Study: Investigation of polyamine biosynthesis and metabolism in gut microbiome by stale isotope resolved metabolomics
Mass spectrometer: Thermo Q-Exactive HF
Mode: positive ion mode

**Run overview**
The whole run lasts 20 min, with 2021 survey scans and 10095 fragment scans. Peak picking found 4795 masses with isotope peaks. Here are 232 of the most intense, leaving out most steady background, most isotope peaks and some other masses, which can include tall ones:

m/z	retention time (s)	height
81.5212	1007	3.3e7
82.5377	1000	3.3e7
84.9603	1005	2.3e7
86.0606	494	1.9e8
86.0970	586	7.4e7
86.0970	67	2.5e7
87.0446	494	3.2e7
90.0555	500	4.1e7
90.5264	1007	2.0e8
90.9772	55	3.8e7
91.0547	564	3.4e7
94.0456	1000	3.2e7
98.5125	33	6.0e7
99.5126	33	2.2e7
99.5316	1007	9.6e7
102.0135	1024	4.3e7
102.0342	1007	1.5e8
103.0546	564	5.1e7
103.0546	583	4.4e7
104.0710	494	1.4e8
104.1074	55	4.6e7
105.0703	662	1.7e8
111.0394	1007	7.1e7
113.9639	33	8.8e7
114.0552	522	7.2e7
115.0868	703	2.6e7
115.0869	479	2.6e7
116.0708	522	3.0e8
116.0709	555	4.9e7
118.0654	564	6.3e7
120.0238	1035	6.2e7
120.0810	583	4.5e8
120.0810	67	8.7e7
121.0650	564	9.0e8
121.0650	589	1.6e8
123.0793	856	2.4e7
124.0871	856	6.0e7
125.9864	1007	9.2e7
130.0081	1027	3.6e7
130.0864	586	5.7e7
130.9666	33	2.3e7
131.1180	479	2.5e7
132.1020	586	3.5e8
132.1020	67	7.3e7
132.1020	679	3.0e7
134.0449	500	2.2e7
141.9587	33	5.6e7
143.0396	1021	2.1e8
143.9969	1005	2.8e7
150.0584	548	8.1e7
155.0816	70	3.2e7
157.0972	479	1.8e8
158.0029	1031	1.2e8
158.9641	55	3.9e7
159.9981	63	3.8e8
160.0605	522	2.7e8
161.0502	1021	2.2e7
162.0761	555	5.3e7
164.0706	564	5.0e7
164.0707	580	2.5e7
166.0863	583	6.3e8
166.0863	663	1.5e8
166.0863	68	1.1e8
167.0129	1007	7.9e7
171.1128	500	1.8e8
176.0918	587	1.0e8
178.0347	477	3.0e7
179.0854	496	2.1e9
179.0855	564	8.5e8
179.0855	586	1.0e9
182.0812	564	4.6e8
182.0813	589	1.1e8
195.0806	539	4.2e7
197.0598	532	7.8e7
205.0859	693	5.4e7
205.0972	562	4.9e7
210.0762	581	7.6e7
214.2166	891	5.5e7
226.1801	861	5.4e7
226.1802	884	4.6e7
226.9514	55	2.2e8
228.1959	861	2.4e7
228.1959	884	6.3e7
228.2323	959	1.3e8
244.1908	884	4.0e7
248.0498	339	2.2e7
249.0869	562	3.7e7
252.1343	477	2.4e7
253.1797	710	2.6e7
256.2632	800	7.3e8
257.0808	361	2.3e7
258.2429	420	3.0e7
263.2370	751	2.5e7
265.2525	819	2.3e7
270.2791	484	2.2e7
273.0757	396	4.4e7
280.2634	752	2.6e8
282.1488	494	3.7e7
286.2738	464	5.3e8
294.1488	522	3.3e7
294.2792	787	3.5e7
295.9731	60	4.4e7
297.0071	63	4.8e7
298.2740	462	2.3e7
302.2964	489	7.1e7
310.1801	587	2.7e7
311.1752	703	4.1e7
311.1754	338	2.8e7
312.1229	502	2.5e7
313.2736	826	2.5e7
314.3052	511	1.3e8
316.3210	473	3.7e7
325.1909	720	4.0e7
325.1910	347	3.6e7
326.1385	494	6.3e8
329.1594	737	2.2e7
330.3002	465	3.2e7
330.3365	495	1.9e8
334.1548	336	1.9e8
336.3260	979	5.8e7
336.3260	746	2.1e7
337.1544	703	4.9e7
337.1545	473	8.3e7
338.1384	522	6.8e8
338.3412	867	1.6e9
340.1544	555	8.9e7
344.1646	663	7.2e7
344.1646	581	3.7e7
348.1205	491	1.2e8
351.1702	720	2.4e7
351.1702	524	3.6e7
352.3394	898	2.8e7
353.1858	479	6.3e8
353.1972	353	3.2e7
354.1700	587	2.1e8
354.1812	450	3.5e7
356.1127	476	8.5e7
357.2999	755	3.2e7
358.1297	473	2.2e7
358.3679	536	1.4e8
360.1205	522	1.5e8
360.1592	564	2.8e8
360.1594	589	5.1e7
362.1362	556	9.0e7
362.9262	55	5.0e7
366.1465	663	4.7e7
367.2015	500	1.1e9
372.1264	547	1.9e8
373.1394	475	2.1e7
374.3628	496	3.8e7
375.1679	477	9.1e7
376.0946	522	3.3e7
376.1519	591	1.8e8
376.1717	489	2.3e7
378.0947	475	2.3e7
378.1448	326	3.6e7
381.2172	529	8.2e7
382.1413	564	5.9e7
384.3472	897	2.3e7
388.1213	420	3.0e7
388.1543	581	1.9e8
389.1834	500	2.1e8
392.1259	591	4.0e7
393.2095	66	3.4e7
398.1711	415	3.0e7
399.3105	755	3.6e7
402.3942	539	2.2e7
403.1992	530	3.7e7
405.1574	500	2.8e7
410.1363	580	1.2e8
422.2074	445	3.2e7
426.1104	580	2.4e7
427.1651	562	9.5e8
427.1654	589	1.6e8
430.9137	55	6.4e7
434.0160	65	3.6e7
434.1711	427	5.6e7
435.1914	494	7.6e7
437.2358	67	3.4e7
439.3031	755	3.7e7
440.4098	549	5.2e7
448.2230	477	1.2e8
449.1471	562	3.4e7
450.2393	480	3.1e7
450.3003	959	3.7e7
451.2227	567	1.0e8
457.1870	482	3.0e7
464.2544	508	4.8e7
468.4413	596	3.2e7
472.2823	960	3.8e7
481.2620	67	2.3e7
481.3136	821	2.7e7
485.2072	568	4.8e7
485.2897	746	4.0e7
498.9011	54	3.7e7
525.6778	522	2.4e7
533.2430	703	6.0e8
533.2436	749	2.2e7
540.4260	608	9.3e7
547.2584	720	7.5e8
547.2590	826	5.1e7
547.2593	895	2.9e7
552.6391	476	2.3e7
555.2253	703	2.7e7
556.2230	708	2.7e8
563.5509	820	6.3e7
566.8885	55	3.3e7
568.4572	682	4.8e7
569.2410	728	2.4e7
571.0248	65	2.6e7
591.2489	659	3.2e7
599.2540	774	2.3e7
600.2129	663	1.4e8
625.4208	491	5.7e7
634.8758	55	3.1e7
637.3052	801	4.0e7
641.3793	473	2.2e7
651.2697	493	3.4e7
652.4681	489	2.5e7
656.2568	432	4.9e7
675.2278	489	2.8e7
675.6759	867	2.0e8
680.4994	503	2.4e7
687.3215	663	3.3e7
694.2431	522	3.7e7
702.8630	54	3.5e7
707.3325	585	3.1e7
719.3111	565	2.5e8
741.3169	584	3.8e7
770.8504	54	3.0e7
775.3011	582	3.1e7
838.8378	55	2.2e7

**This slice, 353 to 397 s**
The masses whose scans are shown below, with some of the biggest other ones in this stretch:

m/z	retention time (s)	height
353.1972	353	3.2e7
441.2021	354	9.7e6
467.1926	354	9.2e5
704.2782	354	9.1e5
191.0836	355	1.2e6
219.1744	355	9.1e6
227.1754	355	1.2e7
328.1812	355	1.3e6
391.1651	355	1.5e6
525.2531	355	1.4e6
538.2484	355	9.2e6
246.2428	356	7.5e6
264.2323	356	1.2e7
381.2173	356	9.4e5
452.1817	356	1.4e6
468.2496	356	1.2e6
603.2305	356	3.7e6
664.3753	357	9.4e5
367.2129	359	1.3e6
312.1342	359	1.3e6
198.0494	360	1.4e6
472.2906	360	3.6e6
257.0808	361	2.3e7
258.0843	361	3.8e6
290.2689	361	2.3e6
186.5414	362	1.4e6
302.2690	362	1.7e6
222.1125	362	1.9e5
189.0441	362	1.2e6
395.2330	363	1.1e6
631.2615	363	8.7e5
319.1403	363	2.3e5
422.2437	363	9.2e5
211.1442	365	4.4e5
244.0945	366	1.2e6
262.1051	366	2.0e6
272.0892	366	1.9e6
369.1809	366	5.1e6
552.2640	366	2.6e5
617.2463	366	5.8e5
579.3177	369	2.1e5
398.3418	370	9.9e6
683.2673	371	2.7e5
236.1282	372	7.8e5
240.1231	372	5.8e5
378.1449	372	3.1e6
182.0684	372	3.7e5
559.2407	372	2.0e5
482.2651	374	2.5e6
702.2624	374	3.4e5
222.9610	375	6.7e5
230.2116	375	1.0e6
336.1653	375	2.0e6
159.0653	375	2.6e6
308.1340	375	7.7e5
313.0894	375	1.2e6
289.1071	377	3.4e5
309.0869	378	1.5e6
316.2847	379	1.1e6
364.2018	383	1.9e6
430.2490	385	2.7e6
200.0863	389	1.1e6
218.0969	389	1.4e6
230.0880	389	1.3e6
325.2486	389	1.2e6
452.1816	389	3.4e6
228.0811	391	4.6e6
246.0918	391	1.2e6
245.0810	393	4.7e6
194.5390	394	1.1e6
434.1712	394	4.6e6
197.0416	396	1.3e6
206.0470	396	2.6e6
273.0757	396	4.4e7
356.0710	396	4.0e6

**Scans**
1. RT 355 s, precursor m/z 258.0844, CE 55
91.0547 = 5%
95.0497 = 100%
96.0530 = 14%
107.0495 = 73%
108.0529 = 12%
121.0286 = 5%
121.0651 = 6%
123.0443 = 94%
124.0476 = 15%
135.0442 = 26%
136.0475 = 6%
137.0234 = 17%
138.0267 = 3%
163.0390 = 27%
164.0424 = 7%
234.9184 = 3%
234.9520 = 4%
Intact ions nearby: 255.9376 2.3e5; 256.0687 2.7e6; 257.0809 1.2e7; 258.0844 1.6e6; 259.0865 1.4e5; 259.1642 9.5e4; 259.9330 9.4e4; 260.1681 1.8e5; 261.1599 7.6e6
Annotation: Likely Dihydrodaidzein, O=C1c2ccc(O)cc2OCC1c1ccc(O)cc1 (C15H12O4, [M+H]+). The selected precursor is its M+1 isotope peak.

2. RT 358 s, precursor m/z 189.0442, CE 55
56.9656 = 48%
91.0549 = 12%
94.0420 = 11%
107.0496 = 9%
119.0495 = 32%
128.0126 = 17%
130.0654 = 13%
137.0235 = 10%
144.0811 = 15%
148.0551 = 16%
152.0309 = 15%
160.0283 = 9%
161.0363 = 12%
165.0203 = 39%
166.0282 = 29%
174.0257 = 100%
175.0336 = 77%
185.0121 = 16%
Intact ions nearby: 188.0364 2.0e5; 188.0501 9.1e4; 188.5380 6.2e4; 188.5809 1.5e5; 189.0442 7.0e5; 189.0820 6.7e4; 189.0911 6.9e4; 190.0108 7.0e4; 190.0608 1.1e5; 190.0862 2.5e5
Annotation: Small ions: 107.0496 C7H7O+.

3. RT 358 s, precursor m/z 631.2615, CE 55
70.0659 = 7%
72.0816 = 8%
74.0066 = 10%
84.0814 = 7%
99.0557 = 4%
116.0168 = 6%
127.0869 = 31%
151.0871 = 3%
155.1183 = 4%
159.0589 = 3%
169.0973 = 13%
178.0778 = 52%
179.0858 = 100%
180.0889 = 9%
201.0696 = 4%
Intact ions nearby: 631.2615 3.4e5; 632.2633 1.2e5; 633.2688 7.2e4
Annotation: Small ions: 127.0869 C6H11N2O+, 84.0814 C5H10N+, 72.0816 C4H10N+, 70.0659 C4H8N+. Formula candidates: C32H36FN8O3S+ 0.16.

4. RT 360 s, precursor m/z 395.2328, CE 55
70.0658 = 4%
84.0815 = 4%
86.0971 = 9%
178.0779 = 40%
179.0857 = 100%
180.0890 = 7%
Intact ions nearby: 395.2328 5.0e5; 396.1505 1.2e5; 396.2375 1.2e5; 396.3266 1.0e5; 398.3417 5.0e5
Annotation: The ion is C24H31N2O3+.
Peaks: 179.0857: C14H11+ | 178.0779: C14H10+• | 86.0971: C5H12N+ | 84.0815: C5H10N+

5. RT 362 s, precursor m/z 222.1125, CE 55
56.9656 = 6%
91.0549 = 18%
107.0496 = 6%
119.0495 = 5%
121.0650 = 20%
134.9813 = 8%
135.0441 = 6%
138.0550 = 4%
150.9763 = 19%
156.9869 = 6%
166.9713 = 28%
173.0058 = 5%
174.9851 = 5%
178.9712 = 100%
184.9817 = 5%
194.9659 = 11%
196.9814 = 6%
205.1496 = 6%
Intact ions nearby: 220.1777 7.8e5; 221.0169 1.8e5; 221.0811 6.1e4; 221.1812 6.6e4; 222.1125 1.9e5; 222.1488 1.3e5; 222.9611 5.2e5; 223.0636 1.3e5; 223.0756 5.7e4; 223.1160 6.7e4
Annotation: Small ions: 121.0650 C8H9O+, 107.0496 C7H7O+, 91.0549 C7H7+.

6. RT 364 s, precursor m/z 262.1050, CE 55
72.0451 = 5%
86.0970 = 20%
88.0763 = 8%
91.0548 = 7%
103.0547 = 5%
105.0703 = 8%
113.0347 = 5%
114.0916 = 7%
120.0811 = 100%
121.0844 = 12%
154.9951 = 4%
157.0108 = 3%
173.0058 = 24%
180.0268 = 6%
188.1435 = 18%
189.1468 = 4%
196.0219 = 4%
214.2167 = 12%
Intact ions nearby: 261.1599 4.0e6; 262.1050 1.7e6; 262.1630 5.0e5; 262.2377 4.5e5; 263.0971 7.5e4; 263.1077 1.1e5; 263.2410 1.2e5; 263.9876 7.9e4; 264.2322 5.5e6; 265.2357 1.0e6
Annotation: C12H17NNaO4+; most likely C12H17NO4 as [M+Na]+. No structure assigned. Another ion of the same compound would help confirm this.
Peaks: 180.0268: C6H7NNaO4+ (C6H10 lost) | 120.0811: C8H10N+ (C4H7NaO4 lost) | 114.0916: C6H12NO+ (C6H5NaO3 lost) | 105.0703: C8H9+ (C4H8NNaO4 lost) | 103.0547: C8H7+ (C4H10NNaO4 lost) | 91.0548: C7H7+ (C5H10NNaO4 lost) | 88.0763: C4H10NO+ (C8H7NaO3 lost) | 86.0970: C5H12N+ (C7H5NaO4 lost) | 72.0451: C3H6NO+ (C9H11NaO3 lost)

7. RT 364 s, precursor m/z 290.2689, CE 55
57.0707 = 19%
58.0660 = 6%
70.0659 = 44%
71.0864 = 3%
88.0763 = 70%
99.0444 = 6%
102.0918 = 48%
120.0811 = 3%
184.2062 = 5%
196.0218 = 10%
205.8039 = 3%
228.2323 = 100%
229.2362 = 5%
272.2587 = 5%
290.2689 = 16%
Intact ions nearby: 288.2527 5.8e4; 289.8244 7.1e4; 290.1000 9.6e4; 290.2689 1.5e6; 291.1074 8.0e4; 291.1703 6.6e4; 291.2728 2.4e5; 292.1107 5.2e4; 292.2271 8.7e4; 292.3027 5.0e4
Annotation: [M+H]+ of C16H35NO3; a weak lead is 2-[decyl-[2-(2-hydroxyethoxy)ethyl]amino]ethanol, CCCCCCCCCCN(CCO)CCOCCO or something close to it.
Peaks: 290.2689: precursor | 272.2587: C16H34NO2+ (H2O lost) | 228.2323: C14H30NO+ (C2H6O2 lost) | 184.2062: C12H26N+ (C4H10O3 lost) | 102.0918: C5H12NO+ (C11H24O2 lost) | 99.0444: C5H7O2+ | 88.0763: C4H10NO+ | 70.0659: C4H8N+ | 58.0660: C3H8N+ | 57.0707: C4H9+

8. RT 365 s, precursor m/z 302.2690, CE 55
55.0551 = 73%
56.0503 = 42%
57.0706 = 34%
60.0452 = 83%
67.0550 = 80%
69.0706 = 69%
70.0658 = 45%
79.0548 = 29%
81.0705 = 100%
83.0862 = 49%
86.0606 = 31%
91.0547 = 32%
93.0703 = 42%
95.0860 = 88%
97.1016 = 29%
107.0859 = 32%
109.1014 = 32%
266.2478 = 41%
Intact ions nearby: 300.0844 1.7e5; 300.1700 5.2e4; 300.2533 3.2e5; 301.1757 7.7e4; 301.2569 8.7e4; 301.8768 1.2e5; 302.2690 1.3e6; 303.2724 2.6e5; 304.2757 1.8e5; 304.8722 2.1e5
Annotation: C17H36NO3+; most likely C17H35NO3 as [M+H]+. No structure assigned.
Peaks: 109.1014: C8H13+ | 107.0859: C8H11+ | 97.1016: C7H13+ | 95.0860: C7H11+ | 93.0703: C7H9+ | 91.0547: C7H7+ | 86.0606: C4H8NO+ | 83.0862: C6H11+ | 81.0705: C6H9+ | 79.0548: C6H7+ | 70.0658: C4H8N+ | 69.0706: C5H9+ | 67.0550: C5H7+ | 60.0452: C2H6NO+ | 57.0706: C4H9+ | 56.0503: C3H6N+ | 55.0551: C4H7+

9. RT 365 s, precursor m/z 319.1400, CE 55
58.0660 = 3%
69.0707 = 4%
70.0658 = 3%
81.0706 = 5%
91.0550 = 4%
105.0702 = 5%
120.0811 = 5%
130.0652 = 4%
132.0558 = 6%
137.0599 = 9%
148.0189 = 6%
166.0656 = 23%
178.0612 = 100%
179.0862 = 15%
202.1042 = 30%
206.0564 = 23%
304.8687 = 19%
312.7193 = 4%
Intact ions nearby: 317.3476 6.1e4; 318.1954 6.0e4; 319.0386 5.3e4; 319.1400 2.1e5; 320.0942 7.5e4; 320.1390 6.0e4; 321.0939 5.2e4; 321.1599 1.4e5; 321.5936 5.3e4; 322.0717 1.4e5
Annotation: Small ions: 132.0558 C7H6N3+, 105.0702 C8H9+.

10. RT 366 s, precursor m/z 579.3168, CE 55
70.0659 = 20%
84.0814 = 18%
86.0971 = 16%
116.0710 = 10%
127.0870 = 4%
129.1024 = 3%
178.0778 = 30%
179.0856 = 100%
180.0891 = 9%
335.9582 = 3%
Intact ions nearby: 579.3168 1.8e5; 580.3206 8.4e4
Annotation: C32H43N4O6+; most likely C32H42N4O6 as [M+H]+. No structure assigned.
Peaks: 179.0856: C14H11+ | 178.0778: C14H10+• | 116.0710: C5H10NO2+ | 86.0971: C5H12N+ | 84.0814: C5H10N+ | 70.0659: C4H8N+

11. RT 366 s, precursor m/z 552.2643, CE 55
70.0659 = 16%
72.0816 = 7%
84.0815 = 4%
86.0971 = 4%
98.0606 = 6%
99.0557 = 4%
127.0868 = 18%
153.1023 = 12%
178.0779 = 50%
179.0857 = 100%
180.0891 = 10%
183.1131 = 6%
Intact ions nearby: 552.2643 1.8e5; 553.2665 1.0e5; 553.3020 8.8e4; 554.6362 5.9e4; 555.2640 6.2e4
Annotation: Small ions: 127.0868 C6H11N2O+, 98.0606 C5H8NO+, 72.0816 C4H10N+, 70.0659 C4H8N+.

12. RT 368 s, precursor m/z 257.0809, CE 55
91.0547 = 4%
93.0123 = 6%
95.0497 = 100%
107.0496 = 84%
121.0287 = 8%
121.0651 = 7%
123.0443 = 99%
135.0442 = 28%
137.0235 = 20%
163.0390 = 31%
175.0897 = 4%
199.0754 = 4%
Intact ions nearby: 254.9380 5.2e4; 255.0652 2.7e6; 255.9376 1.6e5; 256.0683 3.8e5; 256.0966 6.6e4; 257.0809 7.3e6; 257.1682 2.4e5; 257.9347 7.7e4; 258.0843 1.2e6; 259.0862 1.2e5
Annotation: C15H12O4, seen as [M+H]+. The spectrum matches Dihydrodaidzein, C1Oc2cc(O)ccc2C(=O)C1c1ccc(O)cc1 (MSI level 2).
Peaks: 199.0754: C13H11O2+ (C2H2O2 lost) | 163.0390: C9H7O3+ (C6H6O lost) | 137.0235: C7H5O3+ (C8H8O lost) | 135.0442: C8H7O2+ (C7H6O2 lost) | 123.0443: C7H7O2+ (C8H6O2 lost) | 121.0651: C8H9O+ (C7H4O3 lost) | 121.0287: C7H5O2+ (C8H8O2 lost) | 107.0496: C7H7O+ (C8H6O3 lost) | 95.0497: C6H7O+ (C9H6O3 lost) | 91.0547: C7H7+ benzyl/tropylium

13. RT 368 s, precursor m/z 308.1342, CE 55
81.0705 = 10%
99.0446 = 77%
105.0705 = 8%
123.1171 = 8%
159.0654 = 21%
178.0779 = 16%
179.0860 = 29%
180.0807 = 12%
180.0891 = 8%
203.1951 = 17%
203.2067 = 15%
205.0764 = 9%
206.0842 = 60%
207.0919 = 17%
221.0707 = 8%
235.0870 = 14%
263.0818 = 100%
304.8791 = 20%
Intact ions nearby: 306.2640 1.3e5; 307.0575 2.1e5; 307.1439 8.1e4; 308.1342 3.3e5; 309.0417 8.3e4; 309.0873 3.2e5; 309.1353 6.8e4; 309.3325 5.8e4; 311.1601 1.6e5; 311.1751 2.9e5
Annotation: Small ions: 105.0705 C8H9+, 99.0446 C5H7O2+, 81.0705 C6H9+.

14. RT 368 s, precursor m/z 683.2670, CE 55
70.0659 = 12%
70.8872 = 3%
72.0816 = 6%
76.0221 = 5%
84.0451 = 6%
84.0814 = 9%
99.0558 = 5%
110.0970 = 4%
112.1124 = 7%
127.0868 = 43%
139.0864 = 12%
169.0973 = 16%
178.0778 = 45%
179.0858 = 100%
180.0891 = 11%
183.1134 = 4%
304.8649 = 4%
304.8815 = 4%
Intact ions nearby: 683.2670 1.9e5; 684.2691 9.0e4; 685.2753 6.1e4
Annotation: Formula candidates: C32H38F2N8O5P+ 0.50; C29H39F3N8O6P+ 0.49. Top candidate: [M+H]+ of C32H37F2N8O5P. If C32H38F2N8O5P+: peaks explained: 178.0778 C9H9FN3+, 127.0868 C6H11N2O+, 112.1124 C7H14N+, 110.0970 C7H12N+, 99.0558 C4H7N2O+, 84.0814 C5H10N+, 84.0451 C4H6NO+, 72.0816 C4H10N+, 70.0659 C4H8N+.

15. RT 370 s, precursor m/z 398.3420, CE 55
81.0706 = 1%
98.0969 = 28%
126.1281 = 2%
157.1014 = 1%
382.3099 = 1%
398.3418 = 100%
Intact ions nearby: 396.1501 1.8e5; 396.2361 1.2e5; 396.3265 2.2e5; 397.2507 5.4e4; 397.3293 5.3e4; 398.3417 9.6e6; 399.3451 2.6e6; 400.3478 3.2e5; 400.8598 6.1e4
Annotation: [M+H]+ of C27H43NO; a weak lead is Solanidine, CC1CCC2C(C)C3C(CC4C5CC=C6CC(O)CCC6(C)C5CCC43C)N2C1 or something close to it.
Chance of each structure for C27H43NO [M+H]+: Solanidine, CC1CCC2C(C)C3C(CC4C5CC=C6CC(O)CCC6(C)C5CCC43C)N2C1 49% | CC1CCC2C(C)C3(C)C4CCC5C(CC=C6CC(O)CCC65C)C4CC3N2C1 7% | CC1CCC2C(C)C3CCC4C5CC=C6CC(O)CCC6(C)C5CCC34CN2C1 6% | Veralinine, CC1CCC(C(C)C2(C)CCC3C2=CCC2C3CC=C3CC(O)CCC32C)NC1 5% | CC1CCC2C(C)C3CCC4C(CC5C4CC=C4CC(O)CCC45C)C3CN2C1 4% | something else 29%
Peaks: 398.3418: precursor | 126.1281: C8H16N+ | 98.0969: C6H12N+ | 81.0706: C6H9+

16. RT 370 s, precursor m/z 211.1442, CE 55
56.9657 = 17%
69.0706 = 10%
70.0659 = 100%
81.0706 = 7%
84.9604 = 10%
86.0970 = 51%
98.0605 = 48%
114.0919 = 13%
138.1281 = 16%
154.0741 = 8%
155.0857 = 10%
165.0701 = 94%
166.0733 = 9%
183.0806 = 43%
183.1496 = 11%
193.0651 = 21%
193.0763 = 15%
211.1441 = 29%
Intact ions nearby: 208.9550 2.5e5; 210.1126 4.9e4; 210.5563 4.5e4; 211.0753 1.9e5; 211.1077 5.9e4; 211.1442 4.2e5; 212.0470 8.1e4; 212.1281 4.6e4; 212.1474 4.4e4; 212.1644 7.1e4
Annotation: The ion is C11H19N2O2+.
Chance of each structure for C11H18N2O2 [M+H]+: Cyclo(proline-leucine), CC(C)CC1NC(=O)C2CCCN2C1=O 21% | something else 79%
Peaks: 211.1441: precursor | 183.1496: C10H19N2O+ (CO lost) | 138.1281: C9H16N+ (C2H3NO2 lost) | 114.0919: C6H12NO+ (C5H7NO lost) | 98.0605: C5H8NO+ (C6H11NO lost) | 86.0970: C5H12N+ (C6H7NO2 lost) | 81.0706: C6H9+ (C5H10N2O2 lost) | 70.0659: C4H8N+ (C7H11NO2 lost) | 69.0706: C5H9+ (C6H10N2O2 lost)

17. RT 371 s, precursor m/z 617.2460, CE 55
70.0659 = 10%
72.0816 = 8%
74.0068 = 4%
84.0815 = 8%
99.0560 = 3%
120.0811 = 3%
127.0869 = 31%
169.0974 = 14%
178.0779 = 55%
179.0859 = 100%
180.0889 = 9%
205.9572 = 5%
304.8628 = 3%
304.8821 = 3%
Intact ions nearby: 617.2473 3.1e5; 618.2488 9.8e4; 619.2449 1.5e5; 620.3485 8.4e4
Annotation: Small ions: 127.0869 C6H11N2O+, 84.0815 C5H10N+, 70.0659 C4H8N+.

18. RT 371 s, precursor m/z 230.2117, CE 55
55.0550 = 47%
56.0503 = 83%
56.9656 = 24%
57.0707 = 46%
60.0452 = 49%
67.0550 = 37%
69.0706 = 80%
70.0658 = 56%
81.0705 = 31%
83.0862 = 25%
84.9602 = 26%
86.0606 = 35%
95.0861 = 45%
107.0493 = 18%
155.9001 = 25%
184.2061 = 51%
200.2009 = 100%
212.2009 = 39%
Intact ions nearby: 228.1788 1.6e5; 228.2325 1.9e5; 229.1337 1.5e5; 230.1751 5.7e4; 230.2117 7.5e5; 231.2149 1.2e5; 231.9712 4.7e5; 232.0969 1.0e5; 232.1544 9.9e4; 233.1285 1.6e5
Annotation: The ion is C13H28NO2+.
Peaks: 200.2009: C12H26NO+ (CH2O lost) | 184.2061: C12H26N+ (CH2O2 lost) | 95.0861: C7H11+ | 86.0606: C4H8NO+ (C9H20O lost) | 83.0862: C6H11+ (C7H17NO2 lost) | 81.0705: C6H9+ | 70.0658: C4H8N+ (C9H20O2 lost) | 69.0706: C5H9+ (C8H19NO2 lost) | 67.0550: C5H7+ | 60.0452: C2H6NO+ (C11H22O lost) | 57.0707: C4H9+ (C9H19NO2 lost) | 56.0503: C3H6N+ (C10H22O2 lost) | 55.0550: C4H7+ (C9H21NO2 lost)

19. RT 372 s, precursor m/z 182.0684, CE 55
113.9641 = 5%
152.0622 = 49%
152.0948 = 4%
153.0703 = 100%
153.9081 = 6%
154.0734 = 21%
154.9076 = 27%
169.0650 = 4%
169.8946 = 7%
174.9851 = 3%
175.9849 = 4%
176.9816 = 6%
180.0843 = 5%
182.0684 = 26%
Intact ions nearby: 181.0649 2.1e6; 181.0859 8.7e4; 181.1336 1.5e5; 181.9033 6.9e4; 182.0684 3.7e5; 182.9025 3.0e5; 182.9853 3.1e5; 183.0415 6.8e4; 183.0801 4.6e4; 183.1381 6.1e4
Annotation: Tentative composition C13H9O+. The selected precursor is its M+1 isotope peak.

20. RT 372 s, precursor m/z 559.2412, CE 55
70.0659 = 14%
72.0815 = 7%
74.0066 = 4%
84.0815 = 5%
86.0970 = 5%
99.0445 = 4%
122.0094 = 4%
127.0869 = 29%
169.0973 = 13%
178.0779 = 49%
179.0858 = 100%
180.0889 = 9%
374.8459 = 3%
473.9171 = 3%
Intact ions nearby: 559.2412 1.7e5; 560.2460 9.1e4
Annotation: Small ions: 127.0869 C6H11N2O+, 84.0815 C5H10N+, 72.0815 C4H10N+, 70.0659 C4H8N+. Formula candidates: C25H32FN8O6+ 0.50; C26H33F2N8O2S+ 0.50.

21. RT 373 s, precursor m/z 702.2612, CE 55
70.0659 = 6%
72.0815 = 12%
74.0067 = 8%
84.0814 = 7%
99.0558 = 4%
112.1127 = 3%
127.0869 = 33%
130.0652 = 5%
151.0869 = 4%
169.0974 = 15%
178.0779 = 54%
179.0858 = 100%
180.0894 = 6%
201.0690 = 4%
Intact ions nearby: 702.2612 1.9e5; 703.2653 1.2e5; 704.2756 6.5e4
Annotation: Small ions: 127.0869 C6H11N2O+, 84.0814 C5H10N+, 72.0815 C4H10N+. Formula candidates: C34H37FN9O5S+ 0.40.

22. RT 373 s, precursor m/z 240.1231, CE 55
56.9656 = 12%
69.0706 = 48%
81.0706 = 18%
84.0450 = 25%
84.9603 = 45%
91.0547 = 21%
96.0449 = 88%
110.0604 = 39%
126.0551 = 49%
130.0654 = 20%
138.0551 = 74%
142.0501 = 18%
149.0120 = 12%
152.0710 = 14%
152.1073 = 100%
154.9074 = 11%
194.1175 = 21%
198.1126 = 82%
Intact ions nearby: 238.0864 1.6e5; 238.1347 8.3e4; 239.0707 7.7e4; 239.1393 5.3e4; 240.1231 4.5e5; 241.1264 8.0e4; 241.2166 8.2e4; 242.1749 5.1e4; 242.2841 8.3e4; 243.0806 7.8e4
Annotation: C12H18NO4+; most likely C12H17NO4 as [M+H]+. No structure assigned. Class: Carboxylic acids and derivatives.
Peaks: 198.1126: C10H16NO3+ (C2H2O lost) | 194.1175: C11H16NO2+ (CH2O2 lost) | 152.1073: C9H14NO+ (C3H4O3 lost) | 152.0710: C8H10NO2+ (C4H8O2 lost) | 142.0501: C6H8NO3+ (C6H10O lost) | 138.0551: C7H8NO2+ (C5H10O2 lost) | 130.0654: C9H8N+ | 126.0551: C6H8NO2+ (C6H10O2 lost) | 110.0604: C6H8NO+ (C6H10O3 lost) | 96.0449: C5H6NO+ (C7H12O3 lost) | 91.0547: C7H7+ (C5H11NO4 lost) | 84.0450: C4H6NO+ (C8H12O3 lost) | 81.0706: C6H9+ (C6H9NO4 lost) | 69.0706: C5H9+ (C7H9NO4 lost)

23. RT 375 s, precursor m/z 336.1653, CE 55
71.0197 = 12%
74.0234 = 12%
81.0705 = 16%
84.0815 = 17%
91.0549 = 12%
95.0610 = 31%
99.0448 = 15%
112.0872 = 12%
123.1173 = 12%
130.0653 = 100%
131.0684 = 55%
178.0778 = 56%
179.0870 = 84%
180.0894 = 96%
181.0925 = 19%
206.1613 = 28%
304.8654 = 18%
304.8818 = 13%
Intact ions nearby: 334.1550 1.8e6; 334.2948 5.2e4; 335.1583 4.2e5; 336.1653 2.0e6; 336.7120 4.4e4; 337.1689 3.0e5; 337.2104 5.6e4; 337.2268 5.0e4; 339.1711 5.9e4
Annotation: Small ions: 130.0653 C9H8N+, 123.1173 C9H15+, 112.0872 C5H10N3+, 99.0448 C5H7O2+, 95.0610 C5H7N2+, 91.0549 C7H7+, 84.0815 C5H10N+, 81.0705 C6H9+.

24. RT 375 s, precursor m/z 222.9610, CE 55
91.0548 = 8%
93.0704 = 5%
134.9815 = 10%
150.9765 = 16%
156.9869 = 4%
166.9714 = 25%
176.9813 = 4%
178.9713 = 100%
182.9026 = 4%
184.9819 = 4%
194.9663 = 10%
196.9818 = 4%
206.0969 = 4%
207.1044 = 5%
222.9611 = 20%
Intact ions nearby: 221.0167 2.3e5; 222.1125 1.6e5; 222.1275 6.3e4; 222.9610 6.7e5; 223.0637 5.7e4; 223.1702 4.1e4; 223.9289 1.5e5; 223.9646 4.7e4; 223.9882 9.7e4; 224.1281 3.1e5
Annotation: Reads as inorganic or metal-containing ion.

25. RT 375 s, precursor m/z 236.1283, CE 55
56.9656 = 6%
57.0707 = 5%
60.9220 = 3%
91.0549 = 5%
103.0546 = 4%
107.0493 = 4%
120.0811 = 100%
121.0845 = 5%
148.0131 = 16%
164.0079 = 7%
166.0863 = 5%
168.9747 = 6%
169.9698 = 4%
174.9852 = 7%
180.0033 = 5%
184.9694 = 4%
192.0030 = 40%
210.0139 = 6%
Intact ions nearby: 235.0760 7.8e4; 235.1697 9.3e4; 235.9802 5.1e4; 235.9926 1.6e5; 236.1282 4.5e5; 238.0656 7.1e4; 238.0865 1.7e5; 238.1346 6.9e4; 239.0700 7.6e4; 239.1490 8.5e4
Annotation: C13H18NO3+; most likely C13H17NO3 as [M+H]+. No structure assigned.
Peaks: 166.0863: C9H12NO2+ (C4H6O lost) | 120.0811: C8H10N+ (C5H8O3 lost) | 91.0549: C7H7+ (C6H11NO3 lost) | 57.0707: C4H9+ (C9H9NO3 lost)

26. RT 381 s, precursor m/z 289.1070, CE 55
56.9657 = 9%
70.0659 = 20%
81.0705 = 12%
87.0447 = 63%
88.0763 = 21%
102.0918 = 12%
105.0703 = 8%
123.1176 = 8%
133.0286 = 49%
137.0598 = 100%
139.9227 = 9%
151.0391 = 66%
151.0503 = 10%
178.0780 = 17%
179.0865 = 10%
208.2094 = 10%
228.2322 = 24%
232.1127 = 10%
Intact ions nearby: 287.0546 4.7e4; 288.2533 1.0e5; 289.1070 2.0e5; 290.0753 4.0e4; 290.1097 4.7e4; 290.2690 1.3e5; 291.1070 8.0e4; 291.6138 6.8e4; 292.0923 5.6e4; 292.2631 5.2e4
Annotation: Small ions: 123.1176 C9H15+, 105.0703 C8H9+, 102.0918 C5H12NO+, 88.0763 C4H10NO+, 87.0447 C4H7O2+, 81.0705 C6H9+, 70.0659 C4H8N+.

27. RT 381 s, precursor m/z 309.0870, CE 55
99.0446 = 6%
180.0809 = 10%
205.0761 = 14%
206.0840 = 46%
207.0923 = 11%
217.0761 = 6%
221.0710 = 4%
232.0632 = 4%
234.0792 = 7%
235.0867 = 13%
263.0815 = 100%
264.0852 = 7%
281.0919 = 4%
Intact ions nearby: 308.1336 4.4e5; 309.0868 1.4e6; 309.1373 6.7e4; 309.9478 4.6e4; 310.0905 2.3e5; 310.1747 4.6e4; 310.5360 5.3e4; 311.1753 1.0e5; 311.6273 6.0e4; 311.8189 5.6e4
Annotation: The ion is C17H13N2O4+.

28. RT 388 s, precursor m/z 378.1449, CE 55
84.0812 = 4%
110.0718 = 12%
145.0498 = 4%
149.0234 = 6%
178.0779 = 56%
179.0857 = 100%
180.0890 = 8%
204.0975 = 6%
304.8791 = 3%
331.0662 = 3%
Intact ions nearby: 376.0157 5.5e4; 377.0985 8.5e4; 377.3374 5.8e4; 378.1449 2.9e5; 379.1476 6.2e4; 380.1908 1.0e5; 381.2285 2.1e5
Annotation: C21H20N3O4+; most likely C21H19N3O4 as [M+H]+. No structure assigned.
Chance of each structure for C21H19N3O4 [M+H]+: O=C(NC(Cc1cnc[nH]1)C(=O)O)OCC1c2ccccc2-c2ccccc21 54% | NC(Cc1cnc[nH]1)(C(=O)O)C(=O)OCC1c2ccccc2-c2ccccc21 4% | O=C(NC(Cc1ccn[nH]1)C(=O)O)OCC1c2ccccc2-c2ccccc21 4% | O=C(NC(Cn1cccn1)C(=O)O)OCC1c2ccccc2-c2ccccc21 3% | something else 35%
Peaks: 179.0857: C14H11+ (C7H9N3O4 lost) | 178.0779: C14H10+• | 149.0234: C8H5O3+ | 110.0718: C5H8N3+

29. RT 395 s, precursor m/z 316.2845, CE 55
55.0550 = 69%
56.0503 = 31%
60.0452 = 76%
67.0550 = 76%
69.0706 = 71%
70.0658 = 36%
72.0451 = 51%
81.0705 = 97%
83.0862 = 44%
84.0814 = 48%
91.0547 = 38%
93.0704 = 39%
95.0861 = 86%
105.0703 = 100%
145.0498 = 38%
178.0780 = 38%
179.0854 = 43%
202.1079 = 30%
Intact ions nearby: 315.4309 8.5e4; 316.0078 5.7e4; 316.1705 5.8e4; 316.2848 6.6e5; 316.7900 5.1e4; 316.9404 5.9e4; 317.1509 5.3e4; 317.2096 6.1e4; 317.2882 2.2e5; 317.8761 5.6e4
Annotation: Tentative composition C18H38NO3+.
Peaks: 105.0703: C8H9+ | 95.0861: C7H11+ | 93.0704: C7H9+ | 91.0547: C7H7+ | 84.0814: C5H10N+ | 83.0862: C6H11+ | 81.0705: C6H9+ | 72.0451: C3H6NO+ | 70.0658: C4H8N+ | 69.0706: C5H9+ | 67.0550: C5H7+ | 60.0452: C2H6NO+ | 56.0503: C3H6N+ | 55.0550: C4H7+

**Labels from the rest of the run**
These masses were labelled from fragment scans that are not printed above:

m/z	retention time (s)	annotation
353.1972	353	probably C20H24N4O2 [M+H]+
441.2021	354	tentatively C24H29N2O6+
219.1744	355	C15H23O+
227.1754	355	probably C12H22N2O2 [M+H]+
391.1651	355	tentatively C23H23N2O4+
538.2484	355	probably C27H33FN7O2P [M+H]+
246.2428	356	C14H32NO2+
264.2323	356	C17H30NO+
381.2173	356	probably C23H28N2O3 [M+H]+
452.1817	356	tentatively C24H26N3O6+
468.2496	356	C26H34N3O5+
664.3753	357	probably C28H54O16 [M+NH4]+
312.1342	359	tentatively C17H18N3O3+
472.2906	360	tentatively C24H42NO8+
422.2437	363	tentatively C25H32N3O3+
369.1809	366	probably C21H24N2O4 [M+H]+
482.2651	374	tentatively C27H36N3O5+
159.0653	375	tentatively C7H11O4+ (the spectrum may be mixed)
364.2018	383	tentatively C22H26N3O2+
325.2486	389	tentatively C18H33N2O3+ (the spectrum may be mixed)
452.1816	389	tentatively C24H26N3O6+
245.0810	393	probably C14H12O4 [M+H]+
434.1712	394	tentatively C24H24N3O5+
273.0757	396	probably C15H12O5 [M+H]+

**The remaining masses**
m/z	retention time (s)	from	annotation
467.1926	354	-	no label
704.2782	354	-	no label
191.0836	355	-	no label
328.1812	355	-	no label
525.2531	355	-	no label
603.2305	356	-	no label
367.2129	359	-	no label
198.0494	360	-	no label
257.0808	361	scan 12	putatively Dihydrodaidzein, C15H12O4 [M+H]+
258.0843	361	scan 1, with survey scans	probably an isotope peak of 257.0808
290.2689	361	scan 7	tentatively 2-[decyl-[2-(2-hydroxyethoxy)ethyl]amino]ethanol or an isomer, C16H35NO3 [M+H]+, usually a lab contaminant
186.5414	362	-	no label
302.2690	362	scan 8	probably C17H35NO3 [M+H]+
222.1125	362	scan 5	no label
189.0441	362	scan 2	no label
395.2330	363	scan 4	C24H31N2O3+
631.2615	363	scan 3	no label
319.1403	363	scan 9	no label
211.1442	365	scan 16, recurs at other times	C11H19N2O2+ (perhaps background, or a peak's tail)
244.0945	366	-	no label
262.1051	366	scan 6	probably C12H17NO4 [M+Na]+
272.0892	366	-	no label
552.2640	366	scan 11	no label
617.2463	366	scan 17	no label
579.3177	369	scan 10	probably C32H42N4O6 [M+H]+
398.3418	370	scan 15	tentatively Solanidine or an isomer, C27H43NO [M+H]+
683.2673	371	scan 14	no label
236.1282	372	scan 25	probably C13H17NO3 [M+H]+
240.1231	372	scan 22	probably C12H17NO4 [M+H]+
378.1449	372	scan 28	probably C21H19N3O4 [M+H]+
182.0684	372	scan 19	perhaps an isotope peak of C13H9O+
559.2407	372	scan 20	no label
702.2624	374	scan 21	no label
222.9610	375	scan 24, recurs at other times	probably an inorganic or metal-containing ion (perhaps background, or a peak's tail)
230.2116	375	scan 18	C13H28NO2+
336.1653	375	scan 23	no label
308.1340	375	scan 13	no label
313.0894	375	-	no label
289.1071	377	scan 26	no label
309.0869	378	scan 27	probably C17H13N2O4+
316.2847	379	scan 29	tentatively C18H38NO3+
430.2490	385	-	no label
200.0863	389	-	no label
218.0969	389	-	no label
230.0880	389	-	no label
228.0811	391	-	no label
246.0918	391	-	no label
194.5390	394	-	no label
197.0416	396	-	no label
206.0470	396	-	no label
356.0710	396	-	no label